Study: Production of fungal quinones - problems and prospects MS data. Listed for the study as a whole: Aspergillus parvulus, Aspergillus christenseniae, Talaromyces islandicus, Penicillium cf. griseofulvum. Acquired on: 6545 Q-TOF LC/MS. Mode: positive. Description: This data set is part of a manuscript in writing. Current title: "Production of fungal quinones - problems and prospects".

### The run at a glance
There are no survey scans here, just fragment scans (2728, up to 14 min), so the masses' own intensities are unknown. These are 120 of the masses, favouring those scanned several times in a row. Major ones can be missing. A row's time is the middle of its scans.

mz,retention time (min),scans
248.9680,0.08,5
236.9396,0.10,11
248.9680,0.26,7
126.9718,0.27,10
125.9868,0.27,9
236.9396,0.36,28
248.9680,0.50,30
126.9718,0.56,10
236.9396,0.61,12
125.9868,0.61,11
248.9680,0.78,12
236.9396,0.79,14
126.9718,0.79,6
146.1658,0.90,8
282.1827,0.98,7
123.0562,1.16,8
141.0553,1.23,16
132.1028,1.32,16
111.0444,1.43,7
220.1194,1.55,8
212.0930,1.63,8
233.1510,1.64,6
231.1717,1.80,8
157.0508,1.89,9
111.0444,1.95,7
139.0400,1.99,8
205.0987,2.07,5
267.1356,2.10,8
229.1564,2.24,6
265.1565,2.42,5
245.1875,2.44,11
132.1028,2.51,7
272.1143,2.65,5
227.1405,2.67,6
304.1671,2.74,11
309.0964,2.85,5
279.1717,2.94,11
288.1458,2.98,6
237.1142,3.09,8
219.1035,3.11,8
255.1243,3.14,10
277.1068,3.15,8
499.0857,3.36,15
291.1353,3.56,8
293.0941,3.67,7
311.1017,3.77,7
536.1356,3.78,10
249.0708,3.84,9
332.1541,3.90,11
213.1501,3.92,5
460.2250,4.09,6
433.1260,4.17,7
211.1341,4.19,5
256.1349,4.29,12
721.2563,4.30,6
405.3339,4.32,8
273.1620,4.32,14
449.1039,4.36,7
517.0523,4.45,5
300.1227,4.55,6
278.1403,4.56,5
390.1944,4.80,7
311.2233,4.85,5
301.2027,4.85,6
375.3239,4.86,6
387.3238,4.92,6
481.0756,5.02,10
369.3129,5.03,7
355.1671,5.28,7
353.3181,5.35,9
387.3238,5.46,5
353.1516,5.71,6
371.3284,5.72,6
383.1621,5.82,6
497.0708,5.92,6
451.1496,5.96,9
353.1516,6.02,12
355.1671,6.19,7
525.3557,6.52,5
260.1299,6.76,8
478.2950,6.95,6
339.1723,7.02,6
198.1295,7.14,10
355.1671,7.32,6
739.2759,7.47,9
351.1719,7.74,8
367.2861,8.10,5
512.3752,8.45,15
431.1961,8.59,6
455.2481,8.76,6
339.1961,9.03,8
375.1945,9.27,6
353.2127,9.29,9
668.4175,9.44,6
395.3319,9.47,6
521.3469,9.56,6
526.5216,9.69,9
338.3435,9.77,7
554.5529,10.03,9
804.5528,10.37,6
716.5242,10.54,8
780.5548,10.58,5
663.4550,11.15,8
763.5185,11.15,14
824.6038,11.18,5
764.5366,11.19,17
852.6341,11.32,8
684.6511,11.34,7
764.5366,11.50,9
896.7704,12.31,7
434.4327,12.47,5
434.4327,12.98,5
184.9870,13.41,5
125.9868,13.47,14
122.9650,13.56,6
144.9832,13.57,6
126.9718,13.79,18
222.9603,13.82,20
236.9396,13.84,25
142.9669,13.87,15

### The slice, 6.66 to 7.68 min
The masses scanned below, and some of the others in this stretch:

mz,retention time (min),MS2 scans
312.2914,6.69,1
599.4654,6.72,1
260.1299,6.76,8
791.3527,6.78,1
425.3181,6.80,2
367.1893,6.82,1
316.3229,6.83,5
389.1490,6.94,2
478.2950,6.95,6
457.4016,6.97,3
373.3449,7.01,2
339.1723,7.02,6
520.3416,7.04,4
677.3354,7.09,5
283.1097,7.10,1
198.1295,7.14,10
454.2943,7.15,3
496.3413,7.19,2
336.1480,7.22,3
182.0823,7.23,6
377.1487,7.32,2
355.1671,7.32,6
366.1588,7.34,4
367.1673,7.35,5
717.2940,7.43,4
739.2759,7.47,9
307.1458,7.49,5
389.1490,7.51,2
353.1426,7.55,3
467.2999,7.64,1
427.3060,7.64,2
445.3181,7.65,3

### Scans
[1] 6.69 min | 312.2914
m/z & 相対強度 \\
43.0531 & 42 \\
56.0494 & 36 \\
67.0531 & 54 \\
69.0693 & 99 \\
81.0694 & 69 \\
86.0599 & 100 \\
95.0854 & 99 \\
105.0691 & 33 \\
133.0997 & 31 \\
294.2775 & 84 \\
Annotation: A weak lead: SPB 19:2;O2, C19H37NO2, [M+H]+.
Peak assignments:
m/z 43.0531 C3H7+
m/z 56.0494 C3H6N+
m/z 67.0531 C5H7+
m/z 69.0693 C5H9+
m/z 81.0694 C6H9+
m/z 86.0599 C4H8NO+
m/z 95.0854 C7H11+
m/z 105.0691 C8H9+
m/z 294.2775 C19H36NO+

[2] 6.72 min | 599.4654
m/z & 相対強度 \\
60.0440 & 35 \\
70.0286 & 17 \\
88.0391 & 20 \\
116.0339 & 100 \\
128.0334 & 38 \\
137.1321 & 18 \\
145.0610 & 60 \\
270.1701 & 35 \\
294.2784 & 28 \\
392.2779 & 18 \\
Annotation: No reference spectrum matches. No confident formula. Low-mass fragments fit 137.1321 C10H17+, 128.0334 C5H6NO3+, 116.0339 C4H6NO3+, 88.0391 C3H6NO2+, 70.0286 C3H4NO+, 60.0440 C2H6NO+.

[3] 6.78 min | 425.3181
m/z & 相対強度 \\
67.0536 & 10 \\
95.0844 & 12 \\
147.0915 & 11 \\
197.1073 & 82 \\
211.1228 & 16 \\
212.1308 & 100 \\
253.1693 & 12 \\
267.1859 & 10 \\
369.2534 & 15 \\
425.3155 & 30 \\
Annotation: Likely formula C27H40N2O2 ([M+H]+, ion C27H41N2O2+).
Peak assignments:
m/z 67.0536 C5H7+
m/z 95.0844 C7H11+
m/z 147.0915 C9H11N2+
m/z 197.1073 C13H13N2+
m/z 211.1228 C14H15N2+
m/z 212.1308 C14H16N2+•
m/z 253.1693 C17H21N2+
m/z 267.1859 C18H23N2+
m/z 369.2534 C23H33N2O2+
m/z 425.3155 C27H41N2O2+ precursor

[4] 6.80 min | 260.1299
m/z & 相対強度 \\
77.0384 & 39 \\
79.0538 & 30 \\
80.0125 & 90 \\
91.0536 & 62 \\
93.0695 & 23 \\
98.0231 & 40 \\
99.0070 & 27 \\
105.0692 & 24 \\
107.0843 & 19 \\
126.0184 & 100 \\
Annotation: Likely formula C15H17NO3 ([M+H]+, ion C15H18NO3+).
Peak assignments:
m/z 77.0384 C6H5+
m/z 79.0538 C6H7+
m/z 80.0125 C4H2NO+
m/z 91.0536 C7H7+
m/z 93.0695 C7H9+
m/z 98.0231 C4H4NO2+
m/z 99.0070 C4H3O3+
m/z 105.0692 C8H9+
m/z 107.0843 C8H11+
m/z 126.0184 C5H4NO3+
Candidates for C15H17NO3 [M+H]+, with the chance of each:
0.45 ravenic acid, CC=CC=CC=C(C)C=CC(O)=C1C(=O)CN=C1O
0.05 1-[(4-oxo-1-adamantyl)methyl]pyrrole-2,5-dione, O=C1C2CC3CC1CC(CN1C(=O)C=CC1=O)(C3)C2
0.50 none of these

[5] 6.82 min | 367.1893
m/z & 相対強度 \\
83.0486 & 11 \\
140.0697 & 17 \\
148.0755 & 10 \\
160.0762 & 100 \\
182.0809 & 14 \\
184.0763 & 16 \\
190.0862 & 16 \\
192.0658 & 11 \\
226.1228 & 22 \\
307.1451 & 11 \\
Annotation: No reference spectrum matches. No confident formula.

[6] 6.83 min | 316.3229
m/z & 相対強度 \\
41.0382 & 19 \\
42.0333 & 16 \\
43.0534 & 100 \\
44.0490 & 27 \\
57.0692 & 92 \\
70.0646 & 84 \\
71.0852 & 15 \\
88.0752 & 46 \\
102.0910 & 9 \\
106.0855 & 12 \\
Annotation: Likely formula C19H41NO2 ([M+H]+, ion C19H42NO2+). Likely class: Organonitrogen compounds.
Peak assignments:
m/z 41.0382 C3H5+
m/z 42.0333 C2H4N+
m/z 43.0534 C3H7+
m/z 44.0490 C2H6N+
m/z 57.0692 C4H9+
m/z 70.0646 C4H8N+
m/z 71.0852 C5H11+
m/z 88.0752 C4H10NO+
m/z 102.0910 C5H12NO+
m/z 106.0855 C4H12NO2+
Candidates for C19H41NO2 [M+H]+, with the chance of each:
0.44 2-[2-hydroxyethyl(pentadecyl)amino]ethanol, CCCCCCCCCCCCCCCN(CCO)CCO
0.04 2-[2-hydroxyethyl(13-methyltetradecyl)amino]ethanol, CC(C)CCCCCCCCCCCCN(CCO)CCO
0.52 none of these

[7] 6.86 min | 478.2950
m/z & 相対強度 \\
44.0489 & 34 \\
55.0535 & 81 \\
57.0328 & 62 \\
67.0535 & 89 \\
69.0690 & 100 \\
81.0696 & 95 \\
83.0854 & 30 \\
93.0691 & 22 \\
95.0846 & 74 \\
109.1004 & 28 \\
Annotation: Likely formula C23H44NO7P ([M+H]+, ion C23H45NO7P+). Likely class: Glycerophospholipids.
Peak assignments:
m/z 44.0489 C2H6N+
m/z 55.0535 C4H7+
m/z 57.0328 C3H5O+
m/z 67.0535 C5H7+
m/z 69.0690 C5H9+
m/z 81.0696 C6H9+
m/z 83.0854 C6H11+
m/z 93.0691 C7H9+
m/z 95.0846 C7H11+
m/z 109.1004 C8H13+

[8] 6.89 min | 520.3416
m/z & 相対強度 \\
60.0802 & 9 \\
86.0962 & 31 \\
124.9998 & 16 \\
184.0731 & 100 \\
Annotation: [M+H]+ of LPC 18:2, C26H50NO7P (rule-based lipid annotation).
Peak assignments:
m/z 60.0802 C3H10N+
m/z 86.0962 C5H12N+
m/z 124.9998 C2H6O4P+
m/z 184.0731 C5H15NO4P+

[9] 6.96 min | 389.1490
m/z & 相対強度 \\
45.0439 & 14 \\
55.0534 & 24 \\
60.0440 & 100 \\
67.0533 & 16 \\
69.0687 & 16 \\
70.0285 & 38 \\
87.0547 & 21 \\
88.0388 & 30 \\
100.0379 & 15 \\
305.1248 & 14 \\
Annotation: Likely formula C21H22N2O4 ([M+Na]+, ion C21H22N2NaO4+). This ion alone may not settle the call.
Peak assignments:
m/z 55.0534 C4H7+
m/z 60.0440 C2H6NO+
m/z 67.0533 C5H7+
m/z 69.0687 C5H9+
m/z 70.0285 C3H4NO+
m/z 87.0547 C3H7N2O+
m/z 88.0388 C3H6NO2+
m/z 305.1248 C17H18N2NaO2+

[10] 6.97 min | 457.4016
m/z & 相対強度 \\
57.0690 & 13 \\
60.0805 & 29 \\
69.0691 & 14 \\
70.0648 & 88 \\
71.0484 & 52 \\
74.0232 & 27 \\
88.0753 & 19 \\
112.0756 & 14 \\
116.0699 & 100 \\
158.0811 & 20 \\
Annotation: Tentative composition C26H53N2O4+.
Peak assignments:
m/z 57.0690 C4H9+
m/z 60.0805 C3H10N+
m/z 69.0691 C5H9+
m/z 70.0648 C4H8N+
m/z 71.0484 C4H7O+
m/z 74.0232 C2H4NO2+
m/z 88.0753 C4H10NO+
m/z 112.0756 C6H10NO+
m/z 116.0699 C5H10NO2+
m/z 158.0811 C7H12NO3+

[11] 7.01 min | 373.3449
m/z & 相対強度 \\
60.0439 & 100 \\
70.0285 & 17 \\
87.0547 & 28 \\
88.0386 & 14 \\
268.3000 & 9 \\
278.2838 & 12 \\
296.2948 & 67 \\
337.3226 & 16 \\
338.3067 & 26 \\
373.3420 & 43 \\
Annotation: Likely formula C21H44N2O3 ([M+H]+, ion C21H45N2O3+).
Peak assignments:
m/z 60.0439 C2H6NO+
m/z 70.0285 C3H4NO+
m/z 87.0547 C3H7N2O+
m/z 88.0386 C3H6NO2+
m/z 268.3000 C18H38N+
m/z 278.2838 C19H36N+
m/z 296.2948 C19H38NO+
m/z 373.3420 C21H45N2O3+ precursor

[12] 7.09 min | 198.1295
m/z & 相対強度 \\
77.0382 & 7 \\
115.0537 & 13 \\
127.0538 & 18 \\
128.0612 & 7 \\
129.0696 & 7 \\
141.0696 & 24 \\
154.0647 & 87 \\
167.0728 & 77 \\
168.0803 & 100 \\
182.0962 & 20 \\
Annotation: The ion is C14H16N+.
Peak assignments:
m/z 77.0382 C6H5+
m/z 115.0537 C9H7+
m/z 127.0538 C10H7+
m/z 129.0696 C10H9+
m/z 141.0696 C11H9+
m/z 154.0647 C11H8N+
m/z 168.0803 C12H10N+
m/z 182.0962 C13H12N+

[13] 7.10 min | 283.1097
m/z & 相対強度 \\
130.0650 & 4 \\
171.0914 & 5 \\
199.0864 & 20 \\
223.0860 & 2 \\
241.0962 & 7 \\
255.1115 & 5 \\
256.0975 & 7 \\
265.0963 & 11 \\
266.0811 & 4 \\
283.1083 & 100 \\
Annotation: The ion is C16H15N2O3+.
Peak assignments:
m/z 130.0650 C9H8N+
m/z 171.0914 C11H11N2+
m/z 199.0864 C12H11N2O+
m/z 223.0860 C14H11N2O+
m/z 241.0962 C14H13N2O2+
m/z 255.1115 C15H15N2O2+
m/z 256.0975 C15H14NO3+
m/z 265.0963 C16H13N2O2+
m/z 266.0811 C16H12NO3+
m/z 283.1083 C16H15N2O3+ precursor

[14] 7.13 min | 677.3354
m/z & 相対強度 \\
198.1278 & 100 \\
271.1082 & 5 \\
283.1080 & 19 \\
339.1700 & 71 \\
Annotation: Tentative composition C40H45N4O6+. This ion alone may not settle the call.
Peak assignments:
m/z 198.1278 C14H16N+
m/z 271.1082 C15H15N2O3+
m/z 283.1080 C16H15N2O3+
m/z 339.1700 C20H23N2O3+

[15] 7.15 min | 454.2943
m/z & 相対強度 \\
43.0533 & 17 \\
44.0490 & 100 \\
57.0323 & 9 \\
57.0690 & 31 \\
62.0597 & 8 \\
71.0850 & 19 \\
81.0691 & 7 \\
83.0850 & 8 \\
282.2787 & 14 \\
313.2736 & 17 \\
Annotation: A weak lead: LPE 16:0, C21H44NO7P, [M+H]+.
Peak assignments:
m/z 43.0533 C3H7+
m/z 44.0490 C2H6N+
m/z 57.0690 C4H9+
m/z 62.0597 C2H8NO+
m/z 71.0850 C5H11+
m/z 81.0691 C6H9+
m/z 83.0850 C6H11+
m/z 282.2787 C18H36NO+
m/z 313.2736 C19H37O3+

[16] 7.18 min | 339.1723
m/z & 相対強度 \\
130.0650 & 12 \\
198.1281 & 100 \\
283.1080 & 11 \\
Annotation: Likely CC(=O)C1=C(O)C(Cc2c[nH]c3cccc(CC=C(C)C)c23)N=C1O (C20H22N2O3, [M+H]+). Likely class: Indoles and derivatives.
Peak assignments:
m/z 130.0650 C9H8N+ indolylmethyl (quinolinium)
m/z 198.1281 C14H16N+ (piece *Cc1c[nH]c2cccc(CC=C(C)C)c12)
m/z 283.1080 C16H15N2O3+ (piece *Cc1cccc2[nH]cc(CC3N=C(O)C(C(C)=O)=C3O)c12)
Candidates for C20H22N2O3 [M+H]+, with the chance of each:
0.72 CC(=O)C1=C(O)C(Cc2c[nH]c3cccc(CC=C(C)C)c23)N=C1O
0.28 none of these

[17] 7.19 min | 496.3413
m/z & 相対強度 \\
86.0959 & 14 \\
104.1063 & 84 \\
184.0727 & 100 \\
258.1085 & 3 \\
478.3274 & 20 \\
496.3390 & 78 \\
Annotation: lysophosphatidylcholine; LPC 16:0; C24H50NO7P; [M+H]+.
Peak assignments:
m/z 86.0959 C5H12N+
m/z 104.1063 C5H14NO+
m/z 184.0727 C5H15NO4P+
m/z 478.3274 C24H49NO6P+
m/z 496.3390 C24H51NO7P+ precursor

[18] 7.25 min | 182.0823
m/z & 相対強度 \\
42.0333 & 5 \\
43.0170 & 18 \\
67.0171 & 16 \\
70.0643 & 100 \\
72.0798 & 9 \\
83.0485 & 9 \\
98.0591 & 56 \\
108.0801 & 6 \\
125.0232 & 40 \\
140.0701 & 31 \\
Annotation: The ion is C9H12NO3+.
Peak assignments:
m/z 42.0333 C2H4N+
m/z 43.0170 C2H3O+
m/z 67.0171 C4H3O+
m/z 70.0643 C4H8N+
m/z 83.0485 C5H7O+
m/z 98.0591 C5H8NO+
m/z 108.0801 C7H10N+
m/z 125.0232 C6H5O3+
m/z 140.0701 C7H10NO2+

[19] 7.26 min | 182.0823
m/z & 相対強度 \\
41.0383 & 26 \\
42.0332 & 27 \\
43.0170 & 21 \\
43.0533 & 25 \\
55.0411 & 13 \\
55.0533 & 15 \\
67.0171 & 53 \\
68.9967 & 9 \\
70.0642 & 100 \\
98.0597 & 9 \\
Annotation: Likely formula C9H11NO3 ([M+H]+, ion C9H12NO3+).
Peak assignments:
m/z 41.0383 C3H5+
m/z 42.0332 C2H4N+
m/z 43.0170 C2H3O+
m/z 43.0533 C3H7+
m/z 55.0533 C4H7+
m/z 67.0171 C4H3O+
m/z 68.9967 C3HO2+
m/z 70.0642 C4H8N+
m/z 98.0597 C5H8NO+
Candidates for C9H11NO3 [M+H]+, with the chance of each:
0.49 3-(dimethylaminomethylidene)-6-methylpyran-2,4-dione, CC1=CC(=O)C(=CN(C)C)C(=O)O1
0.51 none of these

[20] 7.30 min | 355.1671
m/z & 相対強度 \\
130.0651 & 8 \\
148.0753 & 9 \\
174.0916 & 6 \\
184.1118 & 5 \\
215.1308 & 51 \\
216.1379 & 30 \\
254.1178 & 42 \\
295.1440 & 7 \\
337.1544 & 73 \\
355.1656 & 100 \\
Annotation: Tentatively Asperorydine H, CNc1cccc2c1C(=O)C1C3C(O)=C(C(C)=O)C(=O)N3C(C)(C)C1C2 (C20H22N2O4, [M+H]+).
Peak assignments:
m/z 130.0651 C9H8N+
m/z 148.0753 C9H10NO+
m/z 174.0916 C11H12NO+
m/z 184.1118 C13H14N+
m/z 215.1308 C14H17NO+•
m/z 216.1379 C14H18NO+
m/z 254.1178 C16H16NO2+
m/z 295.1440 C18H19N2O2+
m/z 337.1544 C20H21N2O3+
m/z 355.1656 C20H23N2O4+ precursor
Candidates for C20H22N2O4 [M+H]+, with the chance of each:
0.66 Asperorydine H, CNc1cccc2c1C(=O)C1C3C(O)=C(C(C)=O)C(=O)N3C(C)(C)C1C2
0.34 none of these

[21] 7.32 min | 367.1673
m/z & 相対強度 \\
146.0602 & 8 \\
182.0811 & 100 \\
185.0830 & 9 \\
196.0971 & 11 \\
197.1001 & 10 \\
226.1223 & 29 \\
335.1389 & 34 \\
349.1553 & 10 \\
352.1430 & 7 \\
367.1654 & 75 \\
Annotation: Likely formula C21H22N2O4 ([M+H]+, ion C21H23N2O4+).
Peak assignments:
m/z 146.0602 C9H8NO+
m/z 182.0811 C9H12NO3+
m/z 196.0971 C10H14NO3+
m/z 226.1223 C15H16NO+
m/z 335.1389 C20H19N2O3+
m/z 349.1553 C21H21N2O3+
m/z 367.1654 C21H23N2O4+ precursor
Candidates for C21H22N2O4 [M+H]+, with the chance of each:
0.15 Speradine a, CC(=O)C1=C(O)C2C3C4C(=O)N(C)c5cccc(c54)CC3C(C)(C)N2C1=O
0.85 none of these

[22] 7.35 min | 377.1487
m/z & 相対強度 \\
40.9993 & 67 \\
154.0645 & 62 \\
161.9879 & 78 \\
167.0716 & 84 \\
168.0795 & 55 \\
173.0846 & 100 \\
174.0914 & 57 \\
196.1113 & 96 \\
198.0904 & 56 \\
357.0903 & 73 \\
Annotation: Comes out with scan 20, and together they fit one molecule, C20H22N2O4, as [M+H]+ there and [M+Na]+ here. The ion is then C20H22N2NaO4+.
Peak assignments:
m/z 40.9993 H2NaO+
m/z 154.0645 C11H8N+
m/z 167.0716 C12H9N+•
m/z 168.0795 C12H10N+
m/z 174.0914 C11H12NO+
m/z 196.1113 C14H14N+
m/z 198.0904 C13H12NO+

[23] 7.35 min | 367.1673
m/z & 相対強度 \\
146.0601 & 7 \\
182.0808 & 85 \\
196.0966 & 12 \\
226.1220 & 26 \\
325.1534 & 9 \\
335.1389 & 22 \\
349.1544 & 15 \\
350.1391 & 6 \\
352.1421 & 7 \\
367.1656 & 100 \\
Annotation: Likely formula C21H22N2O4 ([M+H]+, ion C21H23N2O4+).
Peak assignments:
m/z 146.0601 C9H8NO+
m/z 182.0808 C9H12NO3+
m/z 196.0966 C10H14NO3+
m/z 226.1220 C15H16NO+
m/z 325.1534 C19H21N2O3+
m/z 335.1389 C20H19N2O3+
m/z 349.1544 C21H21N2O3+
m/z 350.1391 C21H20NO4+
m/z 367.1656 C21H23N2O4+ precursor
Candidates for C21H22N2O4 [M+H]+, with the chance of each:
0.15 Speradine a, CC(=O)C1=C(O)C2C3C4C(=O)N(C)c5cccc(c54)CC3C(C)(C)N2C1=O
0.85 none of these

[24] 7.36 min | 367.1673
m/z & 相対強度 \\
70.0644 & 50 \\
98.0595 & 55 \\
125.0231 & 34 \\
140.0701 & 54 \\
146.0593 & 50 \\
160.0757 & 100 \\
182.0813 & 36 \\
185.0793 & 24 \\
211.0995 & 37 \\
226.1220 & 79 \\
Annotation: Likely formula C21H22N2O4 ([M+H]+, ion C21H23N2O4+).
Peak assignments:
m/z 70.0644 C4H8N+
m/z 98.0595 C5H8NO+
m/z 125.0231 C6H5O3+
m/z 140.0701 C7H10NO2+
m/z 146.0593 C9H8NO+
m/z 160.0757 C10H10NO+
m/z 182.0813 C9H12NO3+
m/z 185.0793 C9H13O4+
m/z 211.0995 C14H13NO+•
m/z 226.1220 C15H16NO+

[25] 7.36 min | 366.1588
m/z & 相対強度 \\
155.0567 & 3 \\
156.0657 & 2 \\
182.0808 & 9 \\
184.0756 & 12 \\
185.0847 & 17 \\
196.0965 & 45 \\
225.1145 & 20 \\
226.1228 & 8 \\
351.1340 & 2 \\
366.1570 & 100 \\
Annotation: The ion is best explained as C16H21FN5O4+.
Peak assignments:
m/z 185.0847 C9H12FNO2+•
m/z 225.1145 C10H14FN4O+
m/z 366.1570 C16H21FN5O4+ precursor

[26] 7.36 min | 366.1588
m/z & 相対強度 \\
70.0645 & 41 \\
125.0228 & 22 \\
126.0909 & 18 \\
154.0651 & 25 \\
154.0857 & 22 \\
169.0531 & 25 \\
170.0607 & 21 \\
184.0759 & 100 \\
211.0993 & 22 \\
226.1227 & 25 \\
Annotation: Reads as metal adduct ion.

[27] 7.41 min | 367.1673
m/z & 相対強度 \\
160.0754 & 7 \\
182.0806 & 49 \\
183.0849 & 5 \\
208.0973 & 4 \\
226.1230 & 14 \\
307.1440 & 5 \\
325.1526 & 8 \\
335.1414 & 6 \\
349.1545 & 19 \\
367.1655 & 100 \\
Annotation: Likely formula C21H22N2O4 ([M+H]+, ion C21H23N2O4+).
Peak assignments:
m/z 160.0754 C10H10NO+
m/z 182.0806 C9H12NO3+
m/z 208.0973 C11H14NO3+
m/z 226.1230 C15H16NO+
m/z 307.1440 C19H19N2O2+
m/z 325.1526 C19H21N2O3+
m/z 349.1545 C21H21N2O3+
m/z 367.1655 C21H23N2O4+ precursor
Candidates for C21H22N2O4 [M+H]+, with the chance of each:
0.15 Speradine a, CC(=O)C1=C(O)C2C3C4C(=O)N(C)c5cccc(c54)CC3C(C)(C)N2C1=O
0.85 none of these

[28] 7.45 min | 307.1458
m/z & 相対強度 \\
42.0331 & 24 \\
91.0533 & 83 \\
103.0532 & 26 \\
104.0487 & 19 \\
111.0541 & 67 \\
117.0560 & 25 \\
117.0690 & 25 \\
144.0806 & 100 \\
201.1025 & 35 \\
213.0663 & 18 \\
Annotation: Likely formula C19H18N2O2 ([M+H]+, ion C19H19N2O2+).
Peak assignments:
m/z 42.0331 C2H4N+
m/z 91.0533 C7H7+
m/z 103.0532 C8H7+
m/z 104.0487 C7H6N+
m/z 111.0541 C5H7N2O+
m/z 117.0560 C8H7N+•
m/z 117.0690 C9H9+
m/z 144.0806 C10H10N+
m/z 201.1025 C12H13N2O+
m/z 213.0663 C12H9N2O2+
Candidates for C19H18N2O2 [M+H]+, with the chance of each:
0.36 COc1nc(Cc2ccccc2)c(=O)[nH]c1Cc1ccccc1
0.04 Cn1c(Cc2ccccc2)c(O)nc(Cc2ccccc2)c1=O (in silico)
0.60 none of these

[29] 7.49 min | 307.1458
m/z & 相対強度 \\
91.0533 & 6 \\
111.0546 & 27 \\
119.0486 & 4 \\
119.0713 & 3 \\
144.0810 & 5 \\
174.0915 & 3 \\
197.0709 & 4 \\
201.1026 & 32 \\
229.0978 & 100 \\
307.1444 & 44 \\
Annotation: Tentatively COc1nc(Cc2ccccc2)c(=O)[nH]c1Cc1ccccc1 (C19H18N2O2, [M+H]+). Likely class: Diazines.
Peak assignments:
m/z 91.0533 C7H7+
m/z 111.0546 C5H7N2O+
m/z 119.0486 C8H7O+
m/z 144.0810 C10H10N+
m/z 201.1026 C12H13N2O+
m/z 229.0978 C13H13N2O2+
m/z 307.1444 C19H19N2O2+ precursor
Candidates for C19H18N2O2 [M+H]+, with the chance of each:
0.54 COc1nc(Cc2ccccc2)c(=O)[nH]c1Cc1ccccc1
0.46 none of these

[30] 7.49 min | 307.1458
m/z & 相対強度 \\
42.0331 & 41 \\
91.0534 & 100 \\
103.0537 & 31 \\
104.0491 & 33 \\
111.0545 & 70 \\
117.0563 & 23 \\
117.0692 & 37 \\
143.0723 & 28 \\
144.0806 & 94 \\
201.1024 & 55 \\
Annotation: Likely formula C19H18N2O2 ([M+H]+, ion C19H19N2O2+).
Peak assignments:
m/z 42.0331 C2H4N+
m/z 91.0534 C7H7+
m/z 103.0537 C8H7+
m/z 104.0491 C7H6N+
m/z 111.0545 C5H7N2O+
m/z 117.0563 C8H7N+•
m/z 117.0692 C9H9+
m/z 143.0723 C10H9N+•
m/z 144.0806 C10H10N+
m/z 201.1024 C12H13N2O+
Candidates for C19H18N2O2 [M+H]+, with the chance of each:
0.36 COc1nc(Cc2ccccc2)c(=O)[nH]c1Cc1ccccc1
0.04 Cn1c(Cc2ccccc2)c(O)nc(Cc2ccccc2)c1=O (in silico)
0.60 none of these

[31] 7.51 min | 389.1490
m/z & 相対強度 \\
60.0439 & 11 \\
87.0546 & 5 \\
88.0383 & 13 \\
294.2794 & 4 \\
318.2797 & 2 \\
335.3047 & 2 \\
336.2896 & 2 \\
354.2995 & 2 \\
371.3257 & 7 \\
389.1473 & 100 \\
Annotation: Likely formula C21H22N2O4 ([M+Na]+, ion C21H22N2NaO4+). This ion alone may not settle the call.
Peak assignments:
m/z 60.0439 C2H6NO+
m/z 87.0546 C3H7N2O+
m/z 88.0383 C3H6NO2+
m/z 389.1473 C21H22N2NaO4+ precursor

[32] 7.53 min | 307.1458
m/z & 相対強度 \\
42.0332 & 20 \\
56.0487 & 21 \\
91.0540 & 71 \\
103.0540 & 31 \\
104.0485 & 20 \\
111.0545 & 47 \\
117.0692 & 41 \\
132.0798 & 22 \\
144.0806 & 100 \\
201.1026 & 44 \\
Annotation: Likely formula C19H18N2O2 ([M+H]+, ion C19H19N2O2+).
Peak assignments:
m/z 42.0332 C2H4N+
m/z 56.0487 C3H6N+
m/z 91.0540 C7H7+
m/z 103.0540 C8H7+
m/z 104.0485 C7H6N+
m/z 111.0545 C5H7N2O+
m/z 117.0692 C9H9+
m/z 132.0798 C9H10N+
m/z 144.0806 C10H10N+
m/z 201.1026 C12H13N2O+
Candidates for C19H18N2O2 [M+H]+, with the chance of each:
0.36 COc1nc(Cc2ccccc2)c(=O)[nH]c1Cc1ccccc1
0.04 Cn1c(Cc2ccccc2)c(O)nc(Cc2ccccc2)c1=O (in silico)
0.60 none of these

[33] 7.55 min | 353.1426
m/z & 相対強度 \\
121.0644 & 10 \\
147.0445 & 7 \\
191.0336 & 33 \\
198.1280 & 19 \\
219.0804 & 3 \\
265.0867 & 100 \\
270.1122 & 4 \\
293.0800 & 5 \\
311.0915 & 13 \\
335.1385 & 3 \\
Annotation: Likely formula C21H20O5 ([M+H]+, ion C21H21O5+).
Peak assignments:
m/z 121.0644 C8H9O+
m/z 147.0445 C9H7O2+
m/z 191.0336 C10H7O4+
m/z 265.0867 C17H13O3+
m/z 293.0800 C18H13O4+
m/z 311.0915 C18H15O5+

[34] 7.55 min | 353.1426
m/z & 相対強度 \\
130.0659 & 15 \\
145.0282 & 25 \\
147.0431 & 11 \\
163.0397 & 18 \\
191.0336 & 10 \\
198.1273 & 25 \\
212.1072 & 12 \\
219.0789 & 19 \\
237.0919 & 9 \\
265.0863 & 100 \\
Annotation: Likely formula C21H20O5 ([M+H]+, ion C21H21O5+).
Peak assignments:
m/z 145.0282 C9H5O2+
m/z 147.0431 C9H7O2+
m/z 191.0336 C10H7O4+
m/z 219.0789 C16H11O+
m/z 265.0863 C17H13O3+
Candidates for C21H20O5 [M+H]+, with the chance of each:
0.11 Flavipesin A, CCCOC(=O)C1(Cc2ccccc2)OC(=O)C(O)=C1c1ccccc1
0.07 CC(C)OC(=O)C(Cc1ccccc1)c1c(O)c2ccccc2oc1=O
0.04 CC(C)OC(=O)C1(Cc2ccccc2)OC(=O)C(O)=C1c1ccccc1 (in silico)
0.04 CC(C)OC(=O)C1(Cc2ccccc2)OC(=O)C(=Cc2ccccc2)O1 (in silico)
0.74 none of these

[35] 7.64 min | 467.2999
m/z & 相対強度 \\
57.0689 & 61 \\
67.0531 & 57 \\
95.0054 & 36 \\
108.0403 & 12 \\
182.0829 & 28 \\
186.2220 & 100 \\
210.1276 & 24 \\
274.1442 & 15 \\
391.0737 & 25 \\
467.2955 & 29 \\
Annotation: Tentative composition C24H44NaO7+. This ion alone may not settle the call. Some main peaks are unassigned, so the spectrum may be mixed.

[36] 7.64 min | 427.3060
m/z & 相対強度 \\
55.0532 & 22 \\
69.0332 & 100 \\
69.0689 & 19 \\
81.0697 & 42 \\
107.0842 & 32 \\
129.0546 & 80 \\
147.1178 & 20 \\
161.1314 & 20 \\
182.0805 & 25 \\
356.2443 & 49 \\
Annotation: Tentative composition C24H43O6+. This scan alone may not settle the call.
Peak assignments:
m/z 55.0532 C4H7+
m/z 69.0332 C4H5O+
m/z 69.0689 C5H9+
m/z 81.0697 C6H9+
m/z 107.0842 C8H11+
m/z 129.0546 C6H9O3+
m/z 161.1314 C12H17+
Candidates for C24H42O6 [M+H]+, with the chance of each:
0.11 CCCCCC=CCC=CCCCCCCCC(=O)OCC(O)C1OCC(O)C1O
0.03 CCCCCC=CCC=CCCCCCCCC(=O)OC(CO)C1OCC(O)C1O
0.86 none of these

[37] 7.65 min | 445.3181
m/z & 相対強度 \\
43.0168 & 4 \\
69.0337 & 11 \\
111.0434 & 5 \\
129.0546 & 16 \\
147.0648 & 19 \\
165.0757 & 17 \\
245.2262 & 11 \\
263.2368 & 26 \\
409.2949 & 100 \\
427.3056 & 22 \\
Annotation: Likely formula C24H44O7 ([M+H]+, ion C24H45O7+).
Peak assignments:
m/z 43.0168 C2H3O+
m/z 69.0337 C4H5O+
m/z 111.0434 C6H7O2+
m/z 129.0546 C6H9O3+
m/z 147.0648 C6H11O4+
m/z 165.0757 C6H13O5+
m/z 263.2368 C18H31O+
m/z 409.2949 C24H41O5+
m/z 427.3056 C24H43O6+

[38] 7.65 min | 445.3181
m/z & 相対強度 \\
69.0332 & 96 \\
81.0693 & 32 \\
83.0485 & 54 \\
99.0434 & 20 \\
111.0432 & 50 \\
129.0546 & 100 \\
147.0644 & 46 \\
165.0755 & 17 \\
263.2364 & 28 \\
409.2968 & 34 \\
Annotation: A weak lead: FA 18:2 ester of mannitol, C24H44O7, [M+H]+.
Peak assignments:
m/z 69.0332 C4H5O+
m/z 81.0693 C6H9+
m/z 83.0485 C5H7O+
m/z 99.0434 C5H7O2+
m/z 111.0432 C6H7O2+
m/z 129.0546 C6H9O3+
m/z 147.0644 C6H11O4+
m/z 165.0755 C6H13O5+
m/z 263.2364 C18H31O+

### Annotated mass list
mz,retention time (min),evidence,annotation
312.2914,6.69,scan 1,"tentatively SPB 19:2;O2, C19H37NO2 [M+H]+"
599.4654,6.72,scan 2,unlabelled
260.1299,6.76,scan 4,probably C15H17NO3 [M+H]+
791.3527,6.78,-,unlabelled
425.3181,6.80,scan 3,probably C27H40N2O2 [M+H]+
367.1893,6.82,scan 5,unlabelled
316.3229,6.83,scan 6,probably C19H41NO2 [M+H]+
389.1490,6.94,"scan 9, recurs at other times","probably C21H22N2O4 [M+Na]+ (perhaps background, or a peak's tail)"
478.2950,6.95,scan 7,probably C23H44NO7P [M+H]+
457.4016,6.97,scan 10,tentatively C26H53N2O4+
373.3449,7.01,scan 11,probably C21H44N2O3 [M+H]+
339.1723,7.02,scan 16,"likely CC(=O)C1=C(O)C(Cc2c[nH]c3cccc(CC=C(C)C)c23)N=C1O, C20H22N2O3 [M+H]+"
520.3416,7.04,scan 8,"LPC 18:2, C26H50NO7P [M+H]+"
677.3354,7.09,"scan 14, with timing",probably [2M+H]+ of the molecule that gives 339.1723 (C20H22N2O3)
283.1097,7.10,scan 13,C16H15N2O3+
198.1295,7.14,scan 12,C14H16N+
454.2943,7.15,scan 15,"tentatively LPE 16:0, C21H44NO7P [M+H]+"
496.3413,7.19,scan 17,"LPC 16:0, C24H50NO7P [M+H]+"
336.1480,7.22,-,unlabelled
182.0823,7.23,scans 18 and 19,probably C9H11NO3 [M+H]+
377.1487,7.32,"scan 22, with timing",probably [M+Na]+ of the molecule that gives 355.1671 (tentatively Asperorydine H)
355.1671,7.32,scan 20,"tentatively Asperorydine H, C20H22N2O4 [M+H]+"
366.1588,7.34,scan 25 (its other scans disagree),C16H21FN5O4+
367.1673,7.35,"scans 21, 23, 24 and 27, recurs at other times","probably C21H22N2O4 [M+H]+ (perhaps background, or a peak's tail)"
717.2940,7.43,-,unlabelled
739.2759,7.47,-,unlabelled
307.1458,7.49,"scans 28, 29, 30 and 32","tentatively COc1nc(Cc2ccccc2)c(=O)[nH]c1Cc1ccccc1, C19H18N2O2 [M+H]+"
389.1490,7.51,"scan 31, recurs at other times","probably C21H22N2O4 [M+Na]+ (perhaps background, or a peak's tail)"
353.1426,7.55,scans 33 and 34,probably C21H20O5 [M+H]+
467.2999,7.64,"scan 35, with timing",probably [M+Na]+ of the molecule that gives 445.3181 (tentatively FA 18:2 ester of mannitol)
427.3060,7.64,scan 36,tentatively C24H43O6+
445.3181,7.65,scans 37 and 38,"tentatively FA 18:2 ester of mannitol, C24H44O7 [M+H]+"

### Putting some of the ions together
- At 7.02 min, 2 masses probably come from one molecule, likely CC(=O)C1=C(O)C(Cc2c[nH]c3cccc(CC=C(C)C)c23)N=C1O (C20H22N2O3): 339.1723 [M+H]+ and 677.3354 [2M+H]+.
- At 7.32 min, 2 masses probably come from one molecule, tentatively Asperorydine H (C20H22N2O4): 355.1671 [M+H]+ and 377.1487 [M+Na]+.
- At 7.65 min, 2 masses probably come from one molecule, tentatively FA 18:2 ester of mannitol (C24H44O7): 445.3181 [M+H]+ and 467.2999 [M+Na]+.